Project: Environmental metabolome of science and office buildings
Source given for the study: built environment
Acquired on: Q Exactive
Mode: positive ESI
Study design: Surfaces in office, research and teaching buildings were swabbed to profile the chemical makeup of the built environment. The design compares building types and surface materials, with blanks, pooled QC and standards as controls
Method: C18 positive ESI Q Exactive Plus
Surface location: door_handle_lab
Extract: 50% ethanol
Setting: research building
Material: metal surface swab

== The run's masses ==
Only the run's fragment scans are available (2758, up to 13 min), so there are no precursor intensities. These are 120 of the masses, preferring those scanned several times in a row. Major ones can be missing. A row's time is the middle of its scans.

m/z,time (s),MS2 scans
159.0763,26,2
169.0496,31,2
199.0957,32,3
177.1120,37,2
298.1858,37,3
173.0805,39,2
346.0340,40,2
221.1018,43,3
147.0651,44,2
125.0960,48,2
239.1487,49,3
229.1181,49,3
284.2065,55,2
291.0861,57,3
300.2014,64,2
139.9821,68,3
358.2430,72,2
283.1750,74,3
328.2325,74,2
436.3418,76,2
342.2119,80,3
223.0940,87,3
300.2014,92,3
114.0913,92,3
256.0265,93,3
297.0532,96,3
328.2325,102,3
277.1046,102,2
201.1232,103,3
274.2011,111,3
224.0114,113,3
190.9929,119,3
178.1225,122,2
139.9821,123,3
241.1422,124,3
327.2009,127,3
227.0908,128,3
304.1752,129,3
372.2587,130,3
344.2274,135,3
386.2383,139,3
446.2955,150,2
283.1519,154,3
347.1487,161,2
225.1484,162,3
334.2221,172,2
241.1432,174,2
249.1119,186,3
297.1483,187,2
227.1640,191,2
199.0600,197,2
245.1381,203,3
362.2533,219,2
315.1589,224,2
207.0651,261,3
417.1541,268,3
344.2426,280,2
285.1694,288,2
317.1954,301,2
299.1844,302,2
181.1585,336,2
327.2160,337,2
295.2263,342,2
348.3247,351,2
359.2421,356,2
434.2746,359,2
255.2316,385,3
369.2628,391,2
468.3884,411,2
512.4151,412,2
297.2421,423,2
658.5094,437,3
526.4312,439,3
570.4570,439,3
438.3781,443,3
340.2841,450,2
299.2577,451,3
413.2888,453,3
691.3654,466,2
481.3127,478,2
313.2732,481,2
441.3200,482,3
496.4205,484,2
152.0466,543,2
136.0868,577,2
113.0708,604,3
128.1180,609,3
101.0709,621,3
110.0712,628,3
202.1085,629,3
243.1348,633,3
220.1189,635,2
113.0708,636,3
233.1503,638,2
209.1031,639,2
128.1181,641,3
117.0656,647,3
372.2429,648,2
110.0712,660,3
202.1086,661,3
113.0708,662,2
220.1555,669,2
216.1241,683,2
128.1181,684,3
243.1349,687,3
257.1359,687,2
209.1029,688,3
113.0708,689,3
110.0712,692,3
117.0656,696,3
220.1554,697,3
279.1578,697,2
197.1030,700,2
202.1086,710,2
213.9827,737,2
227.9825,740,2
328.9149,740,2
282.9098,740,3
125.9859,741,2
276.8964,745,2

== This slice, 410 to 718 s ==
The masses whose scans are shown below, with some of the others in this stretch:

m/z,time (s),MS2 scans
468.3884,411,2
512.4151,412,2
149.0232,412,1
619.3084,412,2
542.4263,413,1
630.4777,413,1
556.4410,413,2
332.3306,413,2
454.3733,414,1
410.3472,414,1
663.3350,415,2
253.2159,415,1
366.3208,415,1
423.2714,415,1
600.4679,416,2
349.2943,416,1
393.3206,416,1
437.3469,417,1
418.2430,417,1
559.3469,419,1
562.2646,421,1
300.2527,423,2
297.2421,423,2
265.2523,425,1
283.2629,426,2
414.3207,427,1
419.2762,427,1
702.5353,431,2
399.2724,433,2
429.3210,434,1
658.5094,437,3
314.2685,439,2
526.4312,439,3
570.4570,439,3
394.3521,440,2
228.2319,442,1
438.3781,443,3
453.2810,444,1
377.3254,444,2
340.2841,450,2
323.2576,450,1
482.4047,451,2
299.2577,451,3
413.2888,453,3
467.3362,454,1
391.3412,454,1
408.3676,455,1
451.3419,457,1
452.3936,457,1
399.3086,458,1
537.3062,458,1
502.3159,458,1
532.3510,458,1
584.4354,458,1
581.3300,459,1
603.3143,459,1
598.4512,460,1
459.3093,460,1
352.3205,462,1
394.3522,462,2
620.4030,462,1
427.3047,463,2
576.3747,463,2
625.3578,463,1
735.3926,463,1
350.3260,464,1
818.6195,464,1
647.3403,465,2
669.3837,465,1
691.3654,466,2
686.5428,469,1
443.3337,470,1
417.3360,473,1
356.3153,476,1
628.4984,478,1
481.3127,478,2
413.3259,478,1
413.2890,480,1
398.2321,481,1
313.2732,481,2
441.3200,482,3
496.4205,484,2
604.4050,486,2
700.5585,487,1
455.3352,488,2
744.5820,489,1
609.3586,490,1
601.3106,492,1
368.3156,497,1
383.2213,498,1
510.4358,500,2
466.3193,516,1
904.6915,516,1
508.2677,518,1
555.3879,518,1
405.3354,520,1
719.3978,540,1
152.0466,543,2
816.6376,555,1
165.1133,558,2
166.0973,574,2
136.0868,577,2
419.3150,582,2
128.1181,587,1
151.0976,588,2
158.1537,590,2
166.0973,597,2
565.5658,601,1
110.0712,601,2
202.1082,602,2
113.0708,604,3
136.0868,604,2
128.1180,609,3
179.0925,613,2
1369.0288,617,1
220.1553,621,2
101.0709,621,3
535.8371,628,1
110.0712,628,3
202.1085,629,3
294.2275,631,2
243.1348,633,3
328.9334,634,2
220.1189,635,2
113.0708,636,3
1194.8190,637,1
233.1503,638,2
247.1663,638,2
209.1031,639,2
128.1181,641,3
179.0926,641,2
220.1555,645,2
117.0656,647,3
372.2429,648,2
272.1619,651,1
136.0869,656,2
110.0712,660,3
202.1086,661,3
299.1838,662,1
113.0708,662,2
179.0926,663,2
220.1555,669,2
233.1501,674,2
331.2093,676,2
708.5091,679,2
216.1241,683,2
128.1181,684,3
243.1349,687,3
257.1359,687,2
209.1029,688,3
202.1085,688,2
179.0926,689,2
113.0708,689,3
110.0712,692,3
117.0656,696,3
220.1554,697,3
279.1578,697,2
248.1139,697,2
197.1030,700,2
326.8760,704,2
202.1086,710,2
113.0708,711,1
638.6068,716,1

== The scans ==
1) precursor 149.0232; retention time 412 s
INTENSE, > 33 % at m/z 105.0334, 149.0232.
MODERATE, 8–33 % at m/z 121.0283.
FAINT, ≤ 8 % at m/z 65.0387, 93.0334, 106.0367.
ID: Composition C8H5O3+; not identified further. (p = 1.00).
Fragment ions: m/z 149.0232 C8H5O3+ precursor; m/z 121.0283 C7H5O2+ (loss of CO); m/z 105.0334 C7H5O+ (loss of CO2)

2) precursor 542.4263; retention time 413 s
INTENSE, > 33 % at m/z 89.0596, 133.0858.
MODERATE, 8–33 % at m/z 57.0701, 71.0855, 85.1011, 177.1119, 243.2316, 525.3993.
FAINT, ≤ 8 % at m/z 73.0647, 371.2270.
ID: Composition C27H60NO9+; not identified further. (p = 1.00). Likely class: Organooxygen compounds.
Fragment ions: m/z 525.3993 C27H57O9+ (loss of NH3); m/z 371.2270 C16H35O9+; m/z 243.2316 C15H31O2+; m/z 177.1119 C8H17O4+; m/z 133.0858 C6H13O3+; m/z 89.0596 C4H9O2+; m/z 85.1011 C6H13+; m/z 73.0647 C4H9O+; m/z 71.0855 C5H11+; m/z 57.0701 C4H9+

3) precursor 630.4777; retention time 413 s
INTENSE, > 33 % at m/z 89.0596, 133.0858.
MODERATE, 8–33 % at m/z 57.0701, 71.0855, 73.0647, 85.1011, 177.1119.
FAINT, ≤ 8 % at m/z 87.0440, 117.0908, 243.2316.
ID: Composition C31H68NO11+; not identified further. (p = 1.00). Likely class: Organooxygen compounds.
Fragment ions: m/z 243.2316 C15H31O2+; m/z 177.1119 C8H17O4+; m/z 133.0858 C6H13O3+; m/z 117.0908 C6H13O2+; m/z 89.0596 C4H9O2+; m/z 87.0440 C4H7O2+; m/z 85.1011 C6H13+; m/z 73.0647 C4H9O+; m/z 71.0855 C5H11+; m/z 57.0701 C4H9+

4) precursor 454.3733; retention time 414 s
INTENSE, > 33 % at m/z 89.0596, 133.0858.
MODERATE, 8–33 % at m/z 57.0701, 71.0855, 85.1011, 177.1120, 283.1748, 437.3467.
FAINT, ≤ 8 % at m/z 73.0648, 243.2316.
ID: [M+NH4]+ of C23H48O7; a weak lead is CCCCCCCCCCCOCCOCCOCCOCCOCCOCCO or something close to it. (p = 0.66). Likely class: Organooxygen compounds.
Fragment ions: m/z 437.3467 C23H49O7+ (loss of NH3); m/z 283.1748 C12H27O7+; m/z 243.2316 C15H31O2+; m/z 177.1120 C8H17O4+; m/z 133.0858 C6H13O3+; m/z 89.0596 C4H9O2+; m/z 85.1011 C6H13+; m/z 73.0648 C4H9O+; m/z 71.0855 C5H11+; m/z 57.0701 C4H9+

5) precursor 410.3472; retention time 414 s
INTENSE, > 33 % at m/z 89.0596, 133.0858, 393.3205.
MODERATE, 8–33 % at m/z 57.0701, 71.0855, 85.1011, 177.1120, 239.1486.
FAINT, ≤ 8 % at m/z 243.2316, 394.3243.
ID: [M+NH4]+ of C21H44O6; a weak lead is 2-[2-[2-[2-(2-undecoxyethoxy)ethoxy]ethoxy]ethoxy]ethanol, CCCCCCCCCCCOCCOCCOCCOCCOCCO or something close to it. (p = 0.57). Likely class: Organooxygen compounds.
Fragment ions: m/z 393.3205 C21H45O6+ (loss of NH3); m/z 239.1486 C10H23O6+; m/z 85.1011 C6H13+; m/z 71.0855 C5H11+; m/z 57.0701 C4H9+

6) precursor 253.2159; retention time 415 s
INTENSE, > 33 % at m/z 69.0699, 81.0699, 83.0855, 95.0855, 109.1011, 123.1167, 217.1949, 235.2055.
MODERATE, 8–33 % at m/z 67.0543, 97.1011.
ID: Composition C16H29O2+; not identified further. (p = 1.00). Likely class: Fatty Acyls.
Fragment ions: m/z 235.2055 C16H27O+ (loss of H2O); m/z 217.1949 C16H25+ (loss of 2 H2O); m/z 123.1167 C9H15+; m/z 109.1011 C8H13+; m/z 97.1011 C7H13+; m/z 95.0855 C7H11+; m/z 83.0855 C6H11+; m/z 81.0699 C6H9+; m/z 69.0699 C5H9+; m/z 67.0543 C5H7+

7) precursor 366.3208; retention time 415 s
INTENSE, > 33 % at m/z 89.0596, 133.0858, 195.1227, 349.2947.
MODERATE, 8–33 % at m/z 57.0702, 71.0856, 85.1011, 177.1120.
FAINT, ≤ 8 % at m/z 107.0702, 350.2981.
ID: C19H44NO5+; most likely C19H40O5 as [M+NH4]+. No structure assigned. (p = 1.00). Likely class: Organooxygen compounds.
Fragment ions: m/z 349.2947 C19H41O5+ (loss of NH3); m/z 195.1227 C8H19O5+; m/z 107.0702 C4H11O3+; m/z 85.1011 C6H13+; m/z 71.0856 C5H11+; m/z 57.0702 C4H9+
Structure candidates for C19H40O5 [M+NH4]+, most likely first: 2-[2-[2-(2-undecoxyethoxy)ethoxy]ethoxy]ethanol, CCCCCCCCCCCOCCOCCOCCOCCO: 0.50; 2-[2-[2-[2-(9-methyldecoxy)ethoxy]ethoxy]ethoxy]ethanol, CC(C)CCCCCCCCOCCOCCOCCOCCO: 0.04; something else: 0.46

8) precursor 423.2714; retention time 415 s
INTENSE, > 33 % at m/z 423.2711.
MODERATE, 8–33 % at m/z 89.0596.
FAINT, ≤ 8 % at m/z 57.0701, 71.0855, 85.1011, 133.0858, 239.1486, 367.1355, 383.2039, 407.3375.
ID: C22H40NaO6+; most likely C22H40O6 as [M+Na]+. No structure assigned. (p = 0.97).
Fragment ions: m/z 423.2711 C22H40NaO6+ precursor; m/z 239.1486 C10H23O6+; m/z 85.1011 C6H13+; m/z 71.0855 C5H11+; m/z 57.0701 C4H9+

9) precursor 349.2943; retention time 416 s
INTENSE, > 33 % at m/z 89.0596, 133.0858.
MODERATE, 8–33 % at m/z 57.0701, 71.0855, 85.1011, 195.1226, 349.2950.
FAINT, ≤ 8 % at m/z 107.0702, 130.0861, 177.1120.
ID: Appears at about the same time as scan 7, and the two masses fit one molecule, C19H40O5, as [M+NH4]+ there and [M+H]+ here. That would make the ion C19H41O5+.
Fragment ions: m/z 349.2950 C19H41O5+ precursor; m/z 195.1226 C8H19O5+; m/z 107.0702 C4H11O3+; m/z 85.1011 C6H13+; m/z 71.0855 C5H11+; m/z 57.0701 C4H9+

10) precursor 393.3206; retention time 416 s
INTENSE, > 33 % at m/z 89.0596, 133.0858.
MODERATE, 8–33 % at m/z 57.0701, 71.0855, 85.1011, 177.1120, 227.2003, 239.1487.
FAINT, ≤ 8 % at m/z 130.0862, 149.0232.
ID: Elutes with scan 5, and together they fit one molecule, C21H44O6, as [M+NH4]+ there and [M+H]+ here. The ion is then C21H45O6+.
Fragment ions: m/z 239.1487 C10H23O6+; m/z 85.1011 C6H13+; m/z 71.0855 C5H11+; m/z 57.0701 C4H9+

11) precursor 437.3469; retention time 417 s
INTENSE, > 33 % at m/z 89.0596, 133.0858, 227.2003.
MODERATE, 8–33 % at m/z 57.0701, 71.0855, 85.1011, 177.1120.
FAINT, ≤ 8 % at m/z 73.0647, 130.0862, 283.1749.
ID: Comes out with scan 4, and together they fit one molecule, C23H48O7, as [M+NH4]+ there and [M+H]+ here. So this ion is probably C23H49O7+.
Fragment ions: m/z 283.1749 C12H27O7+; m/z 227.2003 C14H27O2+; m/z 177.1120 C8H17O4+; m/z 133.0858 C6H13O3+; m/z 89.0596 C4H9O2+; m/z 85.1011 C6H13+; m/z 73.0647 C4H9O+; m/z 71.0855 C5H11+; m/z 57.0701 C4H9+
Structure candidates for C23H48O7 [M+H]+, most likely first: CCCCCCCCCCCOCCOCCOCCOCCOCCOCCO: 0.47; something else: 0.53

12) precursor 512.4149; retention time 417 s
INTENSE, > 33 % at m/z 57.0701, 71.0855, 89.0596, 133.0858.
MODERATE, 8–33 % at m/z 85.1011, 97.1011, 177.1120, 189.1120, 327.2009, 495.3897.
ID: Composition C26H58NO8+; not identified further. (p = 1.00). Likely class: Organooxygen compounds.
Fragment ions: m/z 495.3897 C26H55O8+ (loss of NH3); m/z 327.2009 C14H31O8+; m/z 189.1120 C9H17O4+; m/z 177.1120 C8H17O4+; m/z 133.0858 C6H13O3+; m/z 97.1011 C7H13+; m/z 89.0596 C4H9O2+; m/z 85.1011 C6H13+; m/z 71.0855 C5H11+; m/z 57.0701 C4H9+

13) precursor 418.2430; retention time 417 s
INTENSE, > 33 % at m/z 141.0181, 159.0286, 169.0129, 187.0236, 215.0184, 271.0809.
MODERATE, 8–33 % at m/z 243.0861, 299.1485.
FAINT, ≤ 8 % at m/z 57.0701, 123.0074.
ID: C20H36NO8+; most likely C20H32O8 as [M+NH4]+. No structure assigned. (p = 0.97). Likely class: Carboxylic acids and derivatives.
Fragment ions: m/z 299.1485 C15H23O6+; m/z 243.0861 C11H15O6+; m/z 215.0184 C8H7O7+; m/z 187.0236 C7H7O6+; m/z 169.0129 C7H5O5+; m/z 159.0286 C6H7O5+; m/z 141.0181 C6H5O4+; m/z 57.0701 C4H9+

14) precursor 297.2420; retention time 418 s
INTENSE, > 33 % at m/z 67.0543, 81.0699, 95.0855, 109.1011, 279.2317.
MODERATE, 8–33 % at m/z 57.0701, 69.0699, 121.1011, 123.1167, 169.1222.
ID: Composition C18H33O3+; not identified further. (p = 1.00).
Fragment ions: m/z 279.2317 C18H31O2+ (loss of H2O); m/z 169.1222 C10H17O2+; m/z 123.1167 C9H15+; m/z 121.1011 C9H13+; m/z 109.1011 C8H13+; m/z 95.0855 C7H11+; m/z 81.0699 C6H9+; m/z 69.0699 C5H9+; m/z 67.0543 C5H7+; m/z 57.0701 C4H9+

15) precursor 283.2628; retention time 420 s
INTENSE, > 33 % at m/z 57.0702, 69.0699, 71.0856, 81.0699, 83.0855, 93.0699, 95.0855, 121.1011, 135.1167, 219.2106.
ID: Lipid FA 18:1 (C18H34O2, [M+H]+), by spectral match. Compound class: fatty acid.
Fragment ions: m/z 219.2106 C16H27+; m/z 135.1167 C10H15+; m/z 121.1011 C9H13+; m/z 95.0855 C7H11+; m/z 93.0699 C7H9+; m/z 83.0855 C6H11+; m/z 81.0699 C6H9+; m/z 71.0856 C5H11+; m/z 69.0699 C5H9+; m/z 57.0702 C4H9+

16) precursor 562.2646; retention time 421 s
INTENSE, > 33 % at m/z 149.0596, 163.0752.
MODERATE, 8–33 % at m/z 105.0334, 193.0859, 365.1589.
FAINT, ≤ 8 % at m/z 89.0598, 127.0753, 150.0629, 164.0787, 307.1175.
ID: C29H40NO10+; most likely C29H36O10 as [M+NH4]+. No structure assigned. (p = 0.90). Likely class: Benzene and substituted derivatives.
Fragment ions: m/z 365.1589 C19H25O7+; m/z 193.0859 C11H13O3+; m/z 163.0752 C10H11O2+; m/z 149.0596 C9H9O2+; m/z 127.0753 C7H11O2+; m/z 105.0334 C7H5O+

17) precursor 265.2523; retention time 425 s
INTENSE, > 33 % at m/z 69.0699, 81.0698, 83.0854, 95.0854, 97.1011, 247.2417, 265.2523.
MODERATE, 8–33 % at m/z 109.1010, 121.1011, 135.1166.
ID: Appears at about the same time as scan 15, and the two masses fit one molecule, C18H34O2, as [M+H]+ there and [M+H-H2O]+ here. FA 18:1, C18H34O2, [M+H-H2O]+ (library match). Double-bond position and branching are not determined. Compound class: fatty acid.
Fragment ions: m/z 265.2523 C18H33O+ precursor; m/z 247.2417 C18H31+ (loss of H2O); m/z 135.1166 C10H15+; m/z 121.1011 C9H13+; m/z 109.1010 C8H13+; m/z 97.1011 C7H13+; m/z 95.0854 C7H11+; m/z 83.0854 C6H11+; m/z 81.0698 C6H9+; m/z 69.0699 C5H9+

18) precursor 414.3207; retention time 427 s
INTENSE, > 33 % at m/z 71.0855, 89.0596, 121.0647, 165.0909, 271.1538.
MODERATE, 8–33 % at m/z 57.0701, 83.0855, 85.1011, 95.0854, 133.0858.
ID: [M+NH4]+ of C23H40O5; a weak lead is nonoxynol 4, CCCCCCCCCc1ccc(OCCOCCOCCOCCO)cc1 or something close to it. (p = 0.50).
Fragment ions: m/z 271.1538 C14H23O5+; m/z 165.0909 C10H13O2+; m/z 121.0647 C8H9O+; m/z 95.0854 C7H11+; m/z 85.1011 C6H13+; m/z 83.0855 C6H11+; m/z 71.0855 C5H11+; m/z 57.0701 C4H9+

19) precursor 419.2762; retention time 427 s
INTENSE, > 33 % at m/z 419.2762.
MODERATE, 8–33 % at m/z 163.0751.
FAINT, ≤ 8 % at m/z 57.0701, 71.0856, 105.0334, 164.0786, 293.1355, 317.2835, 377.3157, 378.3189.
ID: Comes out with scan 18, and the two masses fit one molecule, C23H40O5, as [M+NH4]+ there and [M+Na]+ here. That would make the ion C23H40NaO5+.
Fragment ions: m/z 419.2762 C23H40NaO5+ precursor; m/z 317.2835 C22H37O+; m/z 293.1355 C14H22NaO5+; m/z 163.0751 C10H11O2+; m/z 105.0334 C7H5O+; m/z 71.0856 C5H11+; m/z 57.0701 C4H9+

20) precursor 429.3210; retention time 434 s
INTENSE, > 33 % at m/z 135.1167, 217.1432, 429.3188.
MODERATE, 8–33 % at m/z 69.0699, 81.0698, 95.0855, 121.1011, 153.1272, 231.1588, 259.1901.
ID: Level 3: related to FA 18:1, with +C6H10O4 (+146.0579 Da). Formula C24H44O6, [M+H]+. The scaffold is a hypothesis.
Fragment ions: m/z 429.3188 C24H45O6+ precursor; m/z 231.1588 C12H23O4+; m/z 217.1432 C11H21O4+; m/z 153.1272 C10H17O+; m/z 135.1167 C10H15+; m/z 121.1011 C9H13+; m/z 95.0855 C7H11+; m/z 81.0698 C6H9+; m/z 69.0699 C5H9+

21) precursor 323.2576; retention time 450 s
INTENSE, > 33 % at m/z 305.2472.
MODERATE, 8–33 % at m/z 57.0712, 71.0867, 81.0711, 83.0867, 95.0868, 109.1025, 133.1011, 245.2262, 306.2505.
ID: Composition C20H35O3+; not identified further. (p = 1.00).
Fragment ions: m/z 305.2472 C20H33O2+ (loss of H2O); m/z 245.2262 C18H29+ (loss of C2H6O3); m/z 133.1011 C10H13+

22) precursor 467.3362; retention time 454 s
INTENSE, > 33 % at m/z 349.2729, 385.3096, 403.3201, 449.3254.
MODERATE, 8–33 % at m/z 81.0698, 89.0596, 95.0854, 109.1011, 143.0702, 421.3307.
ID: Tentative composition C27H47O6+. (p = 0.89).
Fragment ions: m/z 449.3254 C27H45O5+ (loss of H2O); m/z 421.3307 C26H45O4+ (loss of CH2O2); m/z 403.3201 C26H43O3+ (loss of CH2O2 + H2O); m/z 385.3096 C26H41O2+; m/z 349.2729 C22H37O3+; m/z 143.0702 C7H11O3+; m/z 109.1011 C8H13+; m/z 95.0854 C7H11+; m/z 81.0698 C6H9+

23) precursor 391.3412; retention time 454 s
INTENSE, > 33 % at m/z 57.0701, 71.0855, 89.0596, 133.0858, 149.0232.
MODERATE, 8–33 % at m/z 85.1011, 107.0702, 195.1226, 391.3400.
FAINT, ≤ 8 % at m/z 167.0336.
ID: [M+H]+ of C22H46O5; a weak lead is 2-[2-[2-(2-tetradecoxyethoxy)ethoxy]ethoxy]ethanol, CCCCCCCCCCCCCCOCCOCCOCCOCCO or something close to it. (p = 0.63). Likely class: Organooxygen compounds.
Fragment ions: m/z 391.3400 C22H47O5+ precursor; m/z 195.1226 C8H19O5+; m/z 107.0702 C4H11O3+; m/z 85.1011 C6H13+; m/z 71.0855 C5H11+; m/z 57.0701 C4H9+

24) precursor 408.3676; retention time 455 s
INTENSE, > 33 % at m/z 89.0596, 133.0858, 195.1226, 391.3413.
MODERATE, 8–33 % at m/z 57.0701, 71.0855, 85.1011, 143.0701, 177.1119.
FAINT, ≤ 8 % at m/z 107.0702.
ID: Comes out with scan 23, and together they fit one molecule, C22H46O5, as [M+H]+ there and [M+NH4]+ here. [M+NH4]+ of C22H46O5; a weak lead is 2-[2-[2-(2-tetradecoxyethoxy)ethoxy]ethoxy]ethanol, CCCCCCCCCCCCCCOCCOCCOCCOCCO or something close to it. (p = 0.67). Likely class: Organooxygen compounds.
Fragment ions: m/z 391.3413 C22H47O5+ (loss of NH3); m/z 195.1226 C8H19O5+; m/z 143.0701 C7H11O3+; m/z 107.0702 C4H11O3+; m/z 85.1011 C6H13+; m/z 71.0855 C5H11+; m/z 57.0701 C4H9+

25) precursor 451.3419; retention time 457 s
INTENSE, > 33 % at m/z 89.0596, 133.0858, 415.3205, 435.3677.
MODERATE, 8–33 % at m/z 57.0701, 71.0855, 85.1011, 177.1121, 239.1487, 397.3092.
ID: C27H47O5+; most likely C27H46O5 as [M+H]+. No structure assigned. (p = 0.80).
Fragment ions: m/z 415.3205 C27H43O3+ (loss of 2 H2O); m/z 397.3092 C27H41O2+ (loss of 3 H2O); m/z 85.1011 C6H13+; m/z 71.0855 C5H11+; m/z 57.0701 C4H9+

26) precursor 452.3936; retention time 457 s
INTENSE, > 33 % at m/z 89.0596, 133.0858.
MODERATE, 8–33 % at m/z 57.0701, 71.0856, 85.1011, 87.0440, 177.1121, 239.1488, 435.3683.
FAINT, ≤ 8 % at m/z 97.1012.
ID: [M+NH4]+ of C24H50O6; a weak lead is CCCCCCCCCCCCCCOCCOCCOCCOCCOCCO or something close to it. (p = 0.54). Likely class: Organooxygen compounds.
Fragment ions: m/z 435.3683 C24H51O6+ (loss of NH3); m/z 239.1488 C10H23O6+; m/z 97.1012 C7H13+; m/z 87.0440 C4H7O2+; m/z 85.1011 C6H13+; m/z 71.0856 C5H11+; m/z 57.0701 C4H9+

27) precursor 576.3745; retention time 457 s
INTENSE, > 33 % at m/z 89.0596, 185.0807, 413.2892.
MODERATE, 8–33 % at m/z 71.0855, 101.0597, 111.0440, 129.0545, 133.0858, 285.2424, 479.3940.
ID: Tentative composition C29H54NO10+.
Fragment ions: m/z 413.2892 C23H41O6+; m/z 285.2424 C17H33O3+; m/z 185.0807 C9H13O4+; m/z 133.0858 C6H13O3+; m/z 129.0545 C6H9O3+; m/z 111.0440 C6H7O2+; m/z 101.0597 C5H9O2+; m/z 89.0596 C4H9O2+; m/z 71.0855 C5H11+

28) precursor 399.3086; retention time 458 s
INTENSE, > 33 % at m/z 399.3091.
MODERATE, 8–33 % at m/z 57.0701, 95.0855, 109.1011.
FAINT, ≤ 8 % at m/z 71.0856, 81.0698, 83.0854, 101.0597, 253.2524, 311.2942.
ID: Tentative composition C21H44NaO5+. A better scan would help confirm this. (p = 0.69).
Fragment ions: m/z 399.3091 C21H44NaO5+ precursor; m/z 311.2942 C20H39O2+; m/z 253.2524 C17H33O+; m/z 109.1011 C8H13+; m/z 101.0597 C5H9O2+; m/z 95.0855 C7H11+; m/z 83.0854 C6H11+; m/z 81.0698 C6H9+; m/z 71.0856 C5H11+; m/z 57.0701 C4H9+

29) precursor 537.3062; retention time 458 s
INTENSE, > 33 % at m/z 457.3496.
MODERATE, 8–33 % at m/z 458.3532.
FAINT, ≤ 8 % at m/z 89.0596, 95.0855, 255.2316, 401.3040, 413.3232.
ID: [M+Na]+ of C24H50O9S; a weak lead is CCCCCCCCCCCCCCOCCOCCOCCOCCOCCOS(=O)(=O)O or something close to it. (p = 0.70). Likely class: Organic sulfuric acids and derivatives.
Fragment ions: m/z 457.3496 C24H50NaO6+ (loss of SO3); m/z 413.3232 C22H46NaO5+; m/z 255.2316 C16H31O2+

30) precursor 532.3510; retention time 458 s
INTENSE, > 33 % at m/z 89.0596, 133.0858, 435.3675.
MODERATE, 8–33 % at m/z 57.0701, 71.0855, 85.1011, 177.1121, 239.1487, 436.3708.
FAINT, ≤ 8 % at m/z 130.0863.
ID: Elutes with scan 29, and the two masses fit one molecule, C24H50O9S, as [M+Na]+ there and [M+NH4]+ here. [M+NH4]+ of C24H50O9S; a weak lead is CCCCCCCCCCCCCCOCCOCCOCCOCCOCCOS(=O)(=O)O or something close to it. (p = 0.68). Likely class: Organic sulfuric acids and derivatives.
Fragment ions: m/z 435.3675 C24H51O6+ (loss of H3NO3S); m/z 239.1487 C10H23O6+; m/z 177.1121 C8H17O4+; m/z 133.0858 C6H13O3+; m/z 89.0596 C4H9O2+; m/z 85.1011 C6H13+; m/z 71.0855 C5H11+; m/z 57.0701 C4H9+

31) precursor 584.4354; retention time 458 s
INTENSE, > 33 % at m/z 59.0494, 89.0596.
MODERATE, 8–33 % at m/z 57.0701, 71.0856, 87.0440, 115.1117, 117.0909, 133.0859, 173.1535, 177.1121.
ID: Tentative composition C29H62NO10+. (p = 0.63).
Fragment ions: m/z 177.1121 C8H17O4+; m/z 173.1535 C10H21O2+; m/z 133.0859 C6H13O3+; m/z 117.0909 C6H13O2+; m/z 115.1117 C7H15O+; m/z 89.0596 C4H9O2+; m/z 87.0440 C4H7O2+; m/z 71.0856 C5H11+; m/z 59.0494 C3H7O+; m/z 57.0701 C4H9+

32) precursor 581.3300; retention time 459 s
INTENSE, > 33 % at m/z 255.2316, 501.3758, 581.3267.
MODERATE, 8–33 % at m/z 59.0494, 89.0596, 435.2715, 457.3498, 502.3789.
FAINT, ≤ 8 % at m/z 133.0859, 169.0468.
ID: Composition C29H50NaO10+; not identified further.

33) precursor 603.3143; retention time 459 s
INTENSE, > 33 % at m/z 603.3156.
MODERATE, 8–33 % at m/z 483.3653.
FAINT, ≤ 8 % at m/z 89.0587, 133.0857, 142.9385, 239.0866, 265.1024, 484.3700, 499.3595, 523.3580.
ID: Neutral losses: SO3 to 523.3580. Small ions: 133.0857 C6H13O3+. No formula scored well. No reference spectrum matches.

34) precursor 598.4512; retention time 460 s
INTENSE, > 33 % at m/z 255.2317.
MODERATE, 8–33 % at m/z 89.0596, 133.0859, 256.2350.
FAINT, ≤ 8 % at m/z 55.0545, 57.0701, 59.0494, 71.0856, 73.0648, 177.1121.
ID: [M+NH4]+ of C30H60O10; probably CCCCCCCCCCCCCC(=O)OCCOCCOCCOCCOCCOCCOCCOCCO or a near isomer. (p = 0.73). Likely class: Fatty Acyls.
Fragment ions: m/z 255.2317 C16H31O2+; m/z 133.0859 C6H13O3+; m/z 89.0596 C4H9O2+; m/z 59.0494 C3H7O+

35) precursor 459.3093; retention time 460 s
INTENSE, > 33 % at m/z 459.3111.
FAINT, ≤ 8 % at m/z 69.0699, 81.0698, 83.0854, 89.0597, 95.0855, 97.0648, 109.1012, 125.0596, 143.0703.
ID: Composition C28H43O5+; not identified further. (p = 0.93).
Fragment ions: m/z 459.3111 C28H43O5+ precursor; m/z 143.0703 C7H11O3+; m/z 125.0596 C7H9O2+; m/z 109.1012 C8H13+; m/z 97.0648 C6H9O+; m/z 95.0855 C7H11+; m/z 83.0854 C6H11+; m/z 81.0698 C6H9+; m/z 69.0699 C5H9+

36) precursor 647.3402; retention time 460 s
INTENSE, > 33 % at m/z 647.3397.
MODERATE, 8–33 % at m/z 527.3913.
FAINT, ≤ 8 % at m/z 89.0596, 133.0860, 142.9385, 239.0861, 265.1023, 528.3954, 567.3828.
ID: Neutral losses: SO3 to 567.3828. Small ions: 133.0860 C6H13O3+, 89.0596 C4H9O2+. No formula scored well. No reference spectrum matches.

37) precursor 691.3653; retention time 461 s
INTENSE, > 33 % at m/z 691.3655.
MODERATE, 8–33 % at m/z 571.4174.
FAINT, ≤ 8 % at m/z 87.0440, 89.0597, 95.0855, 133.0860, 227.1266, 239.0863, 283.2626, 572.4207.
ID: Small ions: 133.0860 C6H13O3+, 95.0855 C7H11+, 89.0597 C4H9O2+, 87.0440 C4H7O2+. Commonly read as 89.0597 (polyethylene glycol unit), though other structures fit. No formula scored well. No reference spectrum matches.

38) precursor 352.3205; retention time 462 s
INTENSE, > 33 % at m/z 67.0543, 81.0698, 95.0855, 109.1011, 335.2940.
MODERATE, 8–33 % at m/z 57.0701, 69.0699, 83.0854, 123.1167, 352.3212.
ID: Tentatively the lipid FA 22:3 (C22H38O2, [M+NH4]+). (p = 0.54).
Fragment ions: m/z 352.3212 C22H42NO2+ precursor; m/z 335.2940 C22H39O2+ (loss of NH3); m/z 123.1167 C9H15+; m/z 109.1011 C8H13+; m/z 95.0855 C7H11+; m/z 83.0854 C6H11+; m/z 81.0698 C6H9+; m/z 69.0699 C5H9+; m/z 67.0543 C5H7+; m/z 57.0701 C4H9+

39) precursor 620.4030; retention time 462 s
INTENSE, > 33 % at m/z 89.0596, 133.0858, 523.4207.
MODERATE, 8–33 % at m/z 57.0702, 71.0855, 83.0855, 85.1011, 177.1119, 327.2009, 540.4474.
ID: [M+NH4]+ of C28H58O11S; a weak lead is CCCCCCCCCCCCCCOCCOCCOCCOCCOCCOCCOCCOS(=O)(=O)O or something close to it. (p = 0.70). Likely class: Organic sulfuric acids and derivatives.
Fragment ions: m/z 523.4207 C28H59O8+ (loss of H3NO3S); m/z 327.2009 C14H31O8+; m/z 177.1119 C8H17O4+; m/z 133.0858 C6H13O3+; m/z 89.0596 C4H9O2+; m/z 85.1011 C6H13+; m/z 83.0855 C6H11+; m/z 71.0855 C5H11+; m/z 57.0702 C4H9+

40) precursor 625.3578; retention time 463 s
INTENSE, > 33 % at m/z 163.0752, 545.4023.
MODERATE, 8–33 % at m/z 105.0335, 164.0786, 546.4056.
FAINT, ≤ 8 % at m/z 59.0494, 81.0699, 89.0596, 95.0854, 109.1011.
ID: Comes out with scan 39, and together they fit one molecule, C28H58O11S, as [M+NH4]+ there and [M+Na]+ here. [M+Na]+ of C28H58O11S; a weak lead is CCCCCCCCCCCCCCOCCOCCOCCOCCOCCOCCOCCOS(=O)(=O)O or something close to it. (p = 0.62). Likely class: Organic sulfuric acids and derivatives. A better scan would help confirm this.
Fragment ions: m/z 545.4023 C28H58NaO8+ (loss of SO3); m/z 163.0752 C10H11O2+; m/z 105.0335 C7H5O+; m/z 95.0854 C7H11+; m/z 89.0596 C4H9O2+

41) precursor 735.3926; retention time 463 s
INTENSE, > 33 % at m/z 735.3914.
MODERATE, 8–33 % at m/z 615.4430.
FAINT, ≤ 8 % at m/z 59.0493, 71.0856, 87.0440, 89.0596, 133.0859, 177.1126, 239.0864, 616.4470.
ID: Small ions: 133.0859 C6H13O3+, 89.0596 C4H9O2+, 87.0440 C4H7O2+. Commonly read as 89.0596 (polyethylene glycol unit), though other structures fit. No formula scored well. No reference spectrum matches.

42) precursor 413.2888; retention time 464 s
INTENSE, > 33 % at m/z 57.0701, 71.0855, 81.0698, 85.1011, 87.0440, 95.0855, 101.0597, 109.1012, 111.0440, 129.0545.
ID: Tentative formulas, best first: C23H41O6+, score 0.86. If right, neutral C23H40O6, [M+H]+. Under C23H41O6+: assigned product ions: 129.0545 C6H9O3+, 111.0440 C6H7O2+, 109.1012 C8H13+, 101.0597 C5H9O2+, 95.0855 C7H11+, 87.0440 C4H7O2+, 85.1011 C6H13+, 81.0698 C6H9+, 71.0855 C5H11+, 57.0701 C4H9+. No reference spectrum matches.

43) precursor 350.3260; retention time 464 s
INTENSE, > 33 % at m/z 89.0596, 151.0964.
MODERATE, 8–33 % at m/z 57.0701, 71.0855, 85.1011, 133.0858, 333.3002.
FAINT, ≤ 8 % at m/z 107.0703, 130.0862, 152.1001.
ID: [M+NH4]+ of C19H40O4; probably 2-[2-(2-tridecoxyethoxy)ethoxy]ethanol, CCCCCCCCCCCCCOCCOCCOCCO or a near isomer. (p = 0.70). Likely class: Organooxygen compounds.
Fragment ions: m/z 333.3002 C19H41O4+ (loss of NH3); m/z 151.0964 C6H15O4+; m/z 107.0703 C4H11O3+; m/z 85.1011 C6H13+; m/z 71.0855 C5H11+; m/z 57.0701 C4H9+

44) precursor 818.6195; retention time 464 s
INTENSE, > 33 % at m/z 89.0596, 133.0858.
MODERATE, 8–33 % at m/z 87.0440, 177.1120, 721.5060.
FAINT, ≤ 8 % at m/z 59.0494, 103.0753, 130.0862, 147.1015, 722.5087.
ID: C41H88NO14+; most likely C41H84O14 as [M+NH4]+. No structure assigned. (p = 0.80).
Fragment ions: m/z 177.1120 C8H17O4+; m/z 147.1015 C7H15O3+; m/z 133.0858 C6H13O3+; m/z 103.0753 C5H11O2+; m/z 89.0596 C4H9O2+; m/z 87.0440 C4H7O2+; m/z 59.0494 C3H7O+
Structure candidates for C41H84O14 [M+NH4]+, most likely first: CCCCCCCCCCCCCCCOCCOCCOCCOCCOCCOCCOCCOCCOCCOCCOCCOCCOCCO: 0.50; something else: 0.50

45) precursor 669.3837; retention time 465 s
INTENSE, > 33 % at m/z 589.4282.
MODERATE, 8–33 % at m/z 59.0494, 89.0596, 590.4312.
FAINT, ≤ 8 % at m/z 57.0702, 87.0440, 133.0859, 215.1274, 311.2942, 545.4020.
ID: [M+Na]+ of C30H62O12S; a weak lead is CCCCCCCCCCCCCCOCCOCCOCCOCCOCCOCCOCCOCCOS(=O)(=O)O or something close to it. (p = 0.55).
Fragment ions: m/z 589.4282 C30H62NaO9+ (loss of SO3); m/z 545.4020 C28H58NaO8+; m/z 311.2942 C20H39O2+; m/z 215.1274 C11H19O4+; m/z 133.0859 C6H13O3+; m/z 89.0596 C4H9O2+; m/z 87.0440 C4H7O2+; m/z 59.0494 C3H7O+; m/z 57.0702 C4H9+

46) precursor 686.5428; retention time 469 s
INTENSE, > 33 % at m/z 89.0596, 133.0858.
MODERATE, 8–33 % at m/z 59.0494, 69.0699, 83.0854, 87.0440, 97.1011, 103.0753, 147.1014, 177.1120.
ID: C35H76NO11+; most likely C35H72O11 as [M+NH4]+. No structure assigned. (p = 0.96).
Fragment ions: m/z 177.1120 C8H17O4+; m/z 147.1014 C7H15O3+; m/z 133.0858 C6H13O3+; m/z 103.0753 C5H11O2+; m/z 97.1011 C7H13+; m/z 89.0596 C4H9O2+; m/z 87.0440 C4H7O2+; m/z 83.0854 C6H11+; m/z 69.0699 C5H9+; m/z 59.0494 C3H7O+

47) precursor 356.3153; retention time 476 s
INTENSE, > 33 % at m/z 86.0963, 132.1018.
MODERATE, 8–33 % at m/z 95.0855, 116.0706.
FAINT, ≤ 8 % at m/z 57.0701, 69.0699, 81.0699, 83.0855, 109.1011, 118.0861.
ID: C21H41NO3, [M+H]+, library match (level 2). SMILES CCCCCCCCCCCCCCC(=O)NC(CC(C)C)C(=O)O Branching and double-bond position are not determined by this spectrum.
Fragment ions: m/z 132.1018 C6H14NO2+; m/z 118.0861 C5H12NO2+; m/z 109.1011 C8H13+; m/z 95.0855 C7H11+; m/z 86.0963 C5H12N+; m/z 83.0855 C6H11+; m/z 81.0699 C6H9+; m/z 69.0699 C5H9+; m/z 57.0701 C4H9+

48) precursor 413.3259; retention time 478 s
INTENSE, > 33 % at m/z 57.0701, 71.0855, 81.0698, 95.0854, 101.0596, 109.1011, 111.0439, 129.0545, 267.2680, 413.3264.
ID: Tentative composition C24H45O5+. Another ion of the same compound would help confirm this. (p = 0.81).
Fragment ions: m/z 413.3264 C24H45O5+ precursor; m/z 267.2680 C18H35O+; m/z 129.0545 C6H9O3+; m/z 111.0439 C6H7O2+; m/z 109.1011 C8H13+; m/z 101.0596 C5H9O2+; m/z 95.0854 C7H11+; m/z 81.0698 C6H9+; m/z 71.0855 C5H11+; m/z 57.0701 C4H9+

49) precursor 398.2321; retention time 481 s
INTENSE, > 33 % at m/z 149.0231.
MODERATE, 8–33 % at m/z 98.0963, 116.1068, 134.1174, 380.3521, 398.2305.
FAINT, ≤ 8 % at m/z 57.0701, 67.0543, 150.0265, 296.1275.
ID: [M+H]+ of C24H31NO4, probably Diethylamino hydroxybenzoyl hexyl benzoate, CCCCCCOC(=O)c1ccccc1C(=O)c1ccc(N(CC)CC)cc1O. (p = 0.78). Likely class: Benzene and substituted derivatives.
Fragment ions: m/z 398.2305 C24H32NO4+ precursor; m/z 296.1275 C18H18NO3+ (*C(=O)c1ccccc1C(=O)c1ccc(N(CC)CC)cc1O); m/z 149.0231 C8H5O3+; m/z 134.1174 C6H16NO2+; m/z 116.1068 C6H14NO+; m/z 98.0963 C6H12N+; m/z 67.0543 C5H7+; m/z 57.0701 C4H9+ (*CCCC)
Structure candidates for C24H31NO4 [M+H]+, most likely first: Diethylamino hydroxybenzoyl hexyl benzoate, CCCCCCOC(=O)c1ccccc1C(=O)c1ccc(N(CC)CC)cc1O: 0.78; hexyl 2-[3-(diethylamino)-2-hydroxybenzoyl]benzoate, CCCCCCOC(=O)c1ccccc1C(=O)c1cccc(N(CC)CC)c1O: 0.06; something else: 0.16

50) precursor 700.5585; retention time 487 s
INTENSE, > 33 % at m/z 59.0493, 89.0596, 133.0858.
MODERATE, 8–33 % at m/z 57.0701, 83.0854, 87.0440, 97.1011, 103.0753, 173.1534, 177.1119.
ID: Tentative composition C36H78NO11+. (p = 0.77).
Fragment ions: m/z 177.1119 C8H17O4+; m/z 173.1534 C10H21O2+; m/z 133.0858 C6H13O3+; m/z 103.0753 C5H11O2+; m/z 97.1011 C7H13+; m/z 89.0596 C4H9O2+; m/z 87.0440 C4H7O2+; m/z 83.0854 C6H11+; m/z 59.0493 C3H7O+; m/z 57.0701 C4H9+
Structure candidates for C36H74O11 [M+NH4]+, most likely first: CCCCCCCCCCCCCCCCOCCOCCOCCOCCOCCOCCOCCOCCOCCOCCO: 0.04; CCCCCCCCCCCCOCC(C)OCC(C)OCC(C)OCC(C)OCCOCCOCCOCCOCCOCCO: 0.04; CCCCCCCCCCCCCCOCC(C)OCC(C)OCCOCCOCCOCCOCCOCCOCCOCCO (in silico): 0.03; something else: 0.89

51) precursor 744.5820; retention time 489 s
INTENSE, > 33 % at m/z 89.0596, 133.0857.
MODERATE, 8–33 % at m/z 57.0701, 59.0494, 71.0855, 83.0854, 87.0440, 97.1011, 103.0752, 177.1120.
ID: C38H82NO12+; most likely C38H78O12 as [M+NH4]+. No structure assigned. (p = 0.75). Likely class: Organooxygen compounds.
Fragment ions: m/z 177.1120 C8H17O4+; m/z 133.0857 C6H13O3+; m/z 103.0752 C5H11O2+; m/z 97.1011 C7H13+; m/z 89.0596 C4H9O2+; m/z 87.0440 C4H7O2+; m/z 83.0854 C6H11+; m/z 71.0855 C5H11+; m/z 59.0494 C3H7O+; m/z 57.0701 C4H9+
Structure candidates for C38H78O12 [M+NH4]+, most likely first: CCCCCCCCCCCCCCCCOCCOCCOCCOCCOCCOCCOCCOCCOCCOCCOCCO: 0.38; CCCCCCCCOCCOCCOCCOCCOCCOCCOCCOCCOCCOCCOCCOCCCCCCCC: 0.16; something else: 0.46

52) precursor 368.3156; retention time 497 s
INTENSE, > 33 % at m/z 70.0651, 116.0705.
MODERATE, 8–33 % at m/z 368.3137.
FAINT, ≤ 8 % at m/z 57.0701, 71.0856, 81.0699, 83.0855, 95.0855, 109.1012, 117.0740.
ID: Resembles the [M+H-H2O]+ spectrum of 3-hydroxyhexadecanoyl proline (CCCCCCCCCCCCCC(O)CC(=O)N1CCCC1C(=O)O, m/z 352.2846); the precursor differs by +CH4. That gives C22H42NO3+.
Fragment ions: m/z 368.3137 C22H42NO3+ precursor; m/z 116.0705 C5H10NO2+; m/z 109.1012 C8H13+; m/z 95.0855 C7H11+; m/z 83.0855 C6H11+; m/z 81.0699 C6H9+; m/z 71.0856 C5H11+; m/z 70.0651 C4H8N+; m/z 57.0701 C4H9+

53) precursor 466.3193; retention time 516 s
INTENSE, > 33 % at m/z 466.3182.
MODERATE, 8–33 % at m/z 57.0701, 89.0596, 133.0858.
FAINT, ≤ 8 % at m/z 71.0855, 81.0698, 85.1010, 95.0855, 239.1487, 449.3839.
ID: Small ions: 133.0858 C6H13O3+, 95.0855 C7H11+, 89.0596 C4H9O2+, 85.1010 C6H13+, 81.0698 C6H9+, 71.0855 C5H11+, 57.0701 C4H9+. Commonly read as 133.0858 (polyethylene glycol unit), 89.0596 (polyethylene glycol unit), though other structures fit. Tentative formulas, best first: C23H48NO6S+, score 0.49. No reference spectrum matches.

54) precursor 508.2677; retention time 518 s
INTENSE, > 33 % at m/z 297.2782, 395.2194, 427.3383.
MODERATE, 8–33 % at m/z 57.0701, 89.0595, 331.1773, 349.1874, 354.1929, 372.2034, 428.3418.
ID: Small ions: 89.0595 C4H9O2+, 57.0701 C4H9+. Commonly read as 89.0595 (polyethylene glycol unit), though other structures fit. No formula scored well. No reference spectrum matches.

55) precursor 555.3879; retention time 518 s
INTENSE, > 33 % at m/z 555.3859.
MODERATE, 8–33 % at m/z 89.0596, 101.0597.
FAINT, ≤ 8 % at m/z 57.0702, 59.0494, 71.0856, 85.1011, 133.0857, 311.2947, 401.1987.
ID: Tentative composition C31H55O8+. Another ion of the same compound would help confirm this. (p = 0.74).
Fragment ions: m/z 555.3859 C31H55O8+ precursor; m/z 311.2947 C20H39O2+; m/z 101.0597 C5H9O2+; m/z 85.1011 C6H13+; m/z 71.0856 C5H11+; m/z 59.0494 C3H7O+; m/z 57.0702 C4H9+

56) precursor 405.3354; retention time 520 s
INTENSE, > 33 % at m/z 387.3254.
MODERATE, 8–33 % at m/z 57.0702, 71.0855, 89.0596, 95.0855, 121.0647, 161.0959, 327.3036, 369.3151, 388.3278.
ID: Composition C26H45O3+; not identified further. (p = 0.94).
Fragment ions: m/z 387.3254 C26H43O2+ (loss of H2O); m/z 369.3151 C26H41O+ (loss of 2 H2O); m/z 327.3036 C24H39+ (loss of C2H6O3); m/z 161.0959 C11H13O+; m/z 121.0647 C8H9O+; m/z 95.0855 C7H11+; m/z 71.0855 C5H11+; m/z 57.0702 C4H9+

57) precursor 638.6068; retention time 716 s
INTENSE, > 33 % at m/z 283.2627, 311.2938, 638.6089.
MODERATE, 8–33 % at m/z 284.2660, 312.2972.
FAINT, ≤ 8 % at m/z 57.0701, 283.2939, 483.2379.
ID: Tentative composition C40H80NO4+. (p = 0.85).
Fragment ions: m/z 638.6089 C40H80NO4+ precursor; m/z 311.2938 C20H39O2+; m/z 283.2627 C18H35O2+

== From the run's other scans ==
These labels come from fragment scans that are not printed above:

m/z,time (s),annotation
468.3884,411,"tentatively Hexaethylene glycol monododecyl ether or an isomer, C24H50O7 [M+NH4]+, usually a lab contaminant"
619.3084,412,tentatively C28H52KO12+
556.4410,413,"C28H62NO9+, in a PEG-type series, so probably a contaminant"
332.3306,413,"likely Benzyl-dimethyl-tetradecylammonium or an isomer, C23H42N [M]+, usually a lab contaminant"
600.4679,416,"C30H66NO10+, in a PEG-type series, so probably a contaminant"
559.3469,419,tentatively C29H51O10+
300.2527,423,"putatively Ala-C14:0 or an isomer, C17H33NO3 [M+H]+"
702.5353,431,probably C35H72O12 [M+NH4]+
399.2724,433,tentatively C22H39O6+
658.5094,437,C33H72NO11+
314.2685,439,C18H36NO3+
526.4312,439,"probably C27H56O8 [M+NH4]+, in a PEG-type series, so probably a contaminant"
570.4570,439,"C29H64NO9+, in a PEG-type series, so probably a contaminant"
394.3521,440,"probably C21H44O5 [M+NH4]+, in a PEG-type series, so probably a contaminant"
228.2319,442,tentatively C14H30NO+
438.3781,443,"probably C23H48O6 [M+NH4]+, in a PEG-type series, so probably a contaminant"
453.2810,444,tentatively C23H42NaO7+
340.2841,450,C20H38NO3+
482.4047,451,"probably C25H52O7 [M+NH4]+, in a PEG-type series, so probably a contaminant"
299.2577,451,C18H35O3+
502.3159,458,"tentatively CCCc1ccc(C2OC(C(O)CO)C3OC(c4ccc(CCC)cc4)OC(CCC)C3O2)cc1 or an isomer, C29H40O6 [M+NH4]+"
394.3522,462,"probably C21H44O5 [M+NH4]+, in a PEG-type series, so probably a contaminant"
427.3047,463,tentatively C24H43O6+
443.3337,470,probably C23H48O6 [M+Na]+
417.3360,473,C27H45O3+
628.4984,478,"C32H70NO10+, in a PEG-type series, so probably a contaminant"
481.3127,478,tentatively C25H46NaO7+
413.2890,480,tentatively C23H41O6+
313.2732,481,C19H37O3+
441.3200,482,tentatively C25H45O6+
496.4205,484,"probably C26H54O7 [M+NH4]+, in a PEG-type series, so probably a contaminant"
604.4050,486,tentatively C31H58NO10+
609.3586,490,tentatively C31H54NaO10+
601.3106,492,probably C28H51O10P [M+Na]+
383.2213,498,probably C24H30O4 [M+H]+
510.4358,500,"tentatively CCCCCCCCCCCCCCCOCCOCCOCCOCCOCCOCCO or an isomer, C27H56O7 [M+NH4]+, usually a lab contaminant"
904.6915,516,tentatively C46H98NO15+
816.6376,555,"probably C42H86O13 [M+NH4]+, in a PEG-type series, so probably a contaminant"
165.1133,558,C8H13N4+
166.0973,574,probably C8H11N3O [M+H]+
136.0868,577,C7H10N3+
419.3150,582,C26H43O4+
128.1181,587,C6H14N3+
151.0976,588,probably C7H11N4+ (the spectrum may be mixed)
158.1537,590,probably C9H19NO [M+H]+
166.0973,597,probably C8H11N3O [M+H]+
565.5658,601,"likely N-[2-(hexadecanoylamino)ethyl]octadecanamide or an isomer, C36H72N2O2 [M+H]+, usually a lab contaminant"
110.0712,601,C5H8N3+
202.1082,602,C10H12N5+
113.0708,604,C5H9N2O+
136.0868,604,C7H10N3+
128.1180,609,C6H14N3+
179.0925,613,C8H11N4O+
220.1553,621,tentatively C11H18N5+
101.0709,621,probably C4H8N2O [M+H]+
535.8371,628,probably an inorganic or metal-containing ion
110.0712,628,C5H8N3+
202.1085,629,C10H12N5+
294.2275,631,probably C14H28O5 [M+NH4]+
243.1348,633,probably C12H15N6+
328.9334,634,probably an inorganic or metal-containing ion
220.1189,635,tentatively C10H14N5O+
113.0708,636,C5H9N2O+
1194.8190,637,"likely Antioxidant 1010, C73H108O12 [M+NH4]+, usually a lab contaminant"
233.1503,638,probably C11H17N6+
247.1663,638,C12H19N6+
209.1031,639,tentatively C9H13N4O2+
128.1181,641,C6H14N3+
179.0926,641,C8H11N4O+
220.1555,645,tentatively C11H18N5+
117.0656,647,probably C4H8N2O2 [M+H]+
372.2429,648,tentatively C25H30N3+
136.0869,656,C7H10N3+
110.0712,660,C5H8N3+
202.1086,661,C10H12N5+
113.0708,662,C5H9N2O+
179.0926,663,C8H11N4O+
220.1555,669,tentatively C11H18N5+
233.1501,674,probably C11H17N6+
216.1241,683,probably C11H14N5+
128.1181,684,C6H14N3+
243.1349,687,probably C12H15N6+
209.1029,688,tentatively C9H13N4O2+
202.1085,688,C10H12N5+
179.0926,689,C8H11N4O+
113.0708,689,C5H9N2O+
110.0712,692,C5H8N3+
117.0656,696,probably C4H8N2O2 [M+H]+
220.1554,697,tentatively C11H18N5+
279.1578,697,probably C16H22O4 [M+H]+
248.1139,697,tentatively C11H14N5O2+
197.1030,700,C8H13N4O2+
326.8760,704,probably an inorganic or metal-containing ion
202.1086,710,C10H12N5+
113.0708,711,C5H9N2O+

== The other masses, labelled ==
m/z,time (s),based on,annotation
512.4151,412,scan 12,"C26H58NO8+, in a PEG-type series, so probably a contaminant"
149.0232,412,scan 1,C8H5O3+
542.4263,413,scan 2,"C27H60NO9+, in a PEG-type series, so probably a contaminant"
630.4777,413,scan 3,"C31H68NO11+, in a PEG-type series, so probably a contaminant"
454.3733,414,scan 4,"tentatively CCCCCCCCCCCOCCOCCOCCOCCOCCOCCO or an isomer, C23H48O7 [M+NH4]+, usually a lab contaminant"
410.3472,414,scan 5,"tentatively 2-[2-[2-[2-(2-undecoxyethoxy)ethoxy]ethoxy]ethoxy]ethanol or an isomer, C21H44O6 [M+NH4]+, usually a lab contaminant"
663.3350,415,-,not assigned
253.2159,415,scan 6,C16H29O2+
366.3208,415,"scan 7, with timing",probably [M+NH4]+ of the molecule that gives 349.2943 (C19H40O5)
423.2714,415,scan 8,probably C22H40O6 [M+Na]+
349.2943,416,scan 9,probably C19H40O5 [M+H]+
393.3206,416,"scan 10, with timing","probably [M+H]+ of the molecule that gives 410.3472 (C21H44O6), usually a lab contaminant"
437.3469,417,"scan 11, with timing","probably [M+H]+ of the molecule that gives 454.3733 (tentatively CCCCCCCCCCCOCCOCCOCCOCCOCCOCCO or an isomer), usually a lab contaminant"
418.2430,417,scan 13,probably C20H32O8 [M+NH4]+
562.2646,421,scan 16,probably C29H36O10 [M+NH4]+
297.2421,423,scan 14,C18H33O3+
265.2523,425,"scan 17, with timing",probably [M+H-H2O]+ of the molecule that gives 283.2629 (putatively FA 18:1)
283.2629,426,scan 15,"putatively FA 18:1, C18H34O2 [M+H]+"
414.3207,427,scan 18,"tentatively nonoxynol 4 or an isomer, C23H40O5 [M+NH4]+, usually a lab contaminant"
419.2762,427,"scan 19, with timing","probably [M+Na]+ of the molecule that gives 414.3207 (tentatively nonoxynol 4 or an isomer), usually a lab contaminant"
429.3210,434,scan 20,probably C24H44O6 [M+H]+
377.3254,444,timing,"probably [M+H]+ of the molecule that gives 394.3521 (C21H44O5), in a PEG-type series, so probably a contaminant"
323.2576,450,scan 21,C20H35O3+
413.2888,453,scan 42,not assigned
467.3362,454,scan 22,tentatively C27H47O6+
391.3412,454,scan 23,"tentatively 2-[2-[2-(2-tetradecoxyethoxy)ethoxy]ethoxy]ethanol or an isomer, C22H46O5 [M+H]+, usually a lab contaminant"
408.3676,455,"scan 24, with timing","probably [M+NH4]+ of the molecule that gives 391.3412 (C22H46O5), usually a lab contaminant"
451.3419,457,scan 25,probably C27H46O5 [M+H]+
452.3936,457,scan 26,"tentatively CCCCCCCCCCCCCCOCCOCCOCCOCCOCCO or an isomer, C24H50O6 [M+NH4]+, usually a lab contaminant"
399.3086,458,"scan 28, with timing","probably [M+Na]+ of the molecule that gives 394.3522 (C21H44O5), in a PEG-type series, so probably a contaminant"
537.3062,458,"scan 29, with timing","probably [M+Na]+ of the molecule that gives 532.3510 (tentatively CCCCCCCCCCCCCCOCCOCCOCCOCCOCCOS(=O)(=O)O or an isomer), usually a lab contaminant"
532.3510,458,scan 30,"tentatively CCCCCCCCCCCCCCOCCOCCOCCOCCOCCOS(=O)(=O)O or an isomer, C24H50O9S [M+NH4]+, usually a lab contaminant"
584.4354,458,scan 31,tentatively C29H62NO10+
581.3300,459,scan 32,probably C29H50NaO10+
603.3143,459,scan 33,not assigned
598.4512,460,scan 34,"likely CCCCCCCCCCCCCC(=O)OCCOCCOCCOCCOCCOCCOCCOCCO or an isomer, C30H60O10 [M+NH4]+, usually a lab contaminant"
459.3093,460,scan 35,C28H43O5+
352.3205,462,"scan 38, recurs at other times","tentatively FA 22:3, C22H38O2 [M+NH4]+ (perhaps background, or a peak's tail)"
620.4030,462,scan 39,"tentatively CCCCCCCCCCCCCCOCCOCCOCCOCCOCCOCCOCCOS(=O)(=O)O or an isomer, C28H58O11S [M+NH4]+, usually a lab contaminant"
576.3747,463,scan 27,tentatively C29H54NO10+
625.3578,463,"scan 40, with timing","probably [M+Na]+ of the molecule that gives 620.4030 (C28H58O11S), usually a lab contaminant"
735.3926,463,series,"likely a PEG-type polymer or detergent, in a series with steps of C2H4O"
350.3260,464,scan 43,"likely 2-[2-(2-tridecoxyethoxy)ethoxy]ethanol or an isomer, C19H40O4 [M+NH4]+, usually a lab contaminant"
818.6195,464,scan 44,"probably C41H84O14 [M+NH4]+, in a PEG-type series, so probably a contaminant"
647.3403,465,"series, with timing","probably [M+2Na-H]+ of the molecule that gives 620.4030 (C28H58O11S), usually a lab contaminant"
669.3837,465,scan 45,"tentatively CCCCCCCCCCCCCCOCCOCCOCCOCCOCCOCCOCCOCCOS(=O)(=O)O or an isomer, C30H62O12S [M+Na]+, usually a lab contaminant"
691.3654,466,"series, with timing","probably [M+2Na-H]+ of the molecule that gives 669.3837 (C30H62O12S), usually a lab contaminant"
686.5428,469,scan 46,"probably C35H72O11 [M+NH4]+, in a PEG-type series, so probably a contaminant"
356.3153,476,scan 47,"putatively CCCCCCCCCCCCCCC(=O)NC(CC(C)C)C(=O)O or an isomer, C21H41NO3 [M+H]+"
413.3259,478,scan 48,tentatively C24H45O5+
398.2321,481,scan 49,"likely Diethylamino hydroxybenzoyl hexyl benzoate, C24H31NO4 [M+H]+"
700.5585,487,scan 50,tentatively C36H78NO11+
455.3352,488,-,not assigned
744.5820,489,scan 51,probably C38H78O12 [M+NH4]+
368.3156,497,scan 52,C22H42NO3+
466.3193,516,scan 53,not assigned
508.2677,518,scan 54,not assigned
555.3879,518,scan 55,tentatively C31H55O8+
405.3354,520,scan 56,C26H45O3+
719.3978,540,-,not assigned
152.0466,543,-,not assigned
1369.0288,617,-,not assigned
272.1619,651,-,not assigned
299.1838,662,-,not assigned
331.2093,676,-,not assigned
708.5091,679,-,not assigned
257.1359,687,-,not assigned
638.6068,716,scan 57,tentatively C40H80NO4+

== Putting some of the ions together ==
- At 414 s, 2 masses probably come from one molecule, tentatively CCCCCCCCCCCOCCOCCOCCOCCOCCOCCO or an isomer (C23H48O7), usually a lab contaminant: 454.3733 [M+NH4]+ and 437.3469 [M+H]+.
- At 414 s, 2 masses probably come from one molecule, tentatively 2-[2-[2-[2-(2-undecoxyethoxy)ethoxy]ethoxy]ethoxy]ethanol or an isomer (C21H44O6), usually a lab contaminant: 410.3472 [M+NH4]+ and 393.3206 [M+H]+.
- At 416 s, 2 masses probably come from one molecule, C19H40O5: 349.2943 [M+H]+ and 366.3208 [M+NH4]+.
- At 426 s, 2 masses probably come from one molecule, putatively FA 18:1 (C18H34O2): 283.2629 [M+H]+ and 265.2523 [M+H-H2O]+.
- At 427 s, 2 masses probably come from one molecule, tentatively nonoxynol 4 or an isomer (C23H40O5), usually a lab contaminant: 414.3207 [M+NH4]+ and 419.2762 [M+Na]+.
- At 440 s, 2 masses probably come from one molecule, C21H44O5, in a PEG-type series, so probably a contaminant: 394.3521 [M+NH4]+ and 377.3254 [M+H]+.
- At 454 s, 2 masses probably come from one molecule, tentatively 2-[2-[2-(2-tetradecoxyethoxy)ethoxy]ethoxy]ethanol or an isomer (C22H46O5), usually a lab contaminant: 391.3412 [M+H]+ and 408.3676 [M+NH4]+.
- At 458 s, 2 masses probably come from one molecule, tentatively CCCCCCCCCCCCCCOCCOCCOCCOCCOCCOS(=O)(=O)O or an isomer (C24H50O9S), usually a lab contaminant: 532.3510 [M+NH4]+ and 537.3062 [M+Na]+.
- At 462 s, 2 masses probably come from one molecule, C21H44O5, in a PEG-type series, so probably a contaminant: 394.3522 [M+NH4]+ and 399.3086 [M+Na]+.
- At 462 s, 3 masses probably come from one molecule, tentatively CCCCCCCCCCCCCCOCCOCCOCCOCCOCCOCCOCCOS(=O)(=O)O or an isomer (C28H58O11S), usually a lab contaminant: 620.4030 [M+NH4]+, 625.3578 [M+Na]+ and 647.3403 [M+2Na-H]+.
- At 465 s, 2 masses probably come from one molecule, tentatively CCCCCCCCCCCCCCOCCOCCOCCOCCOCCOCCOCCOCCOS(=O)(=O)O or an isomer (C30H62O12S), usually a lab contaminant: 669.3837 [M+Na]+ and 691.3654 [M+2Na-H]+.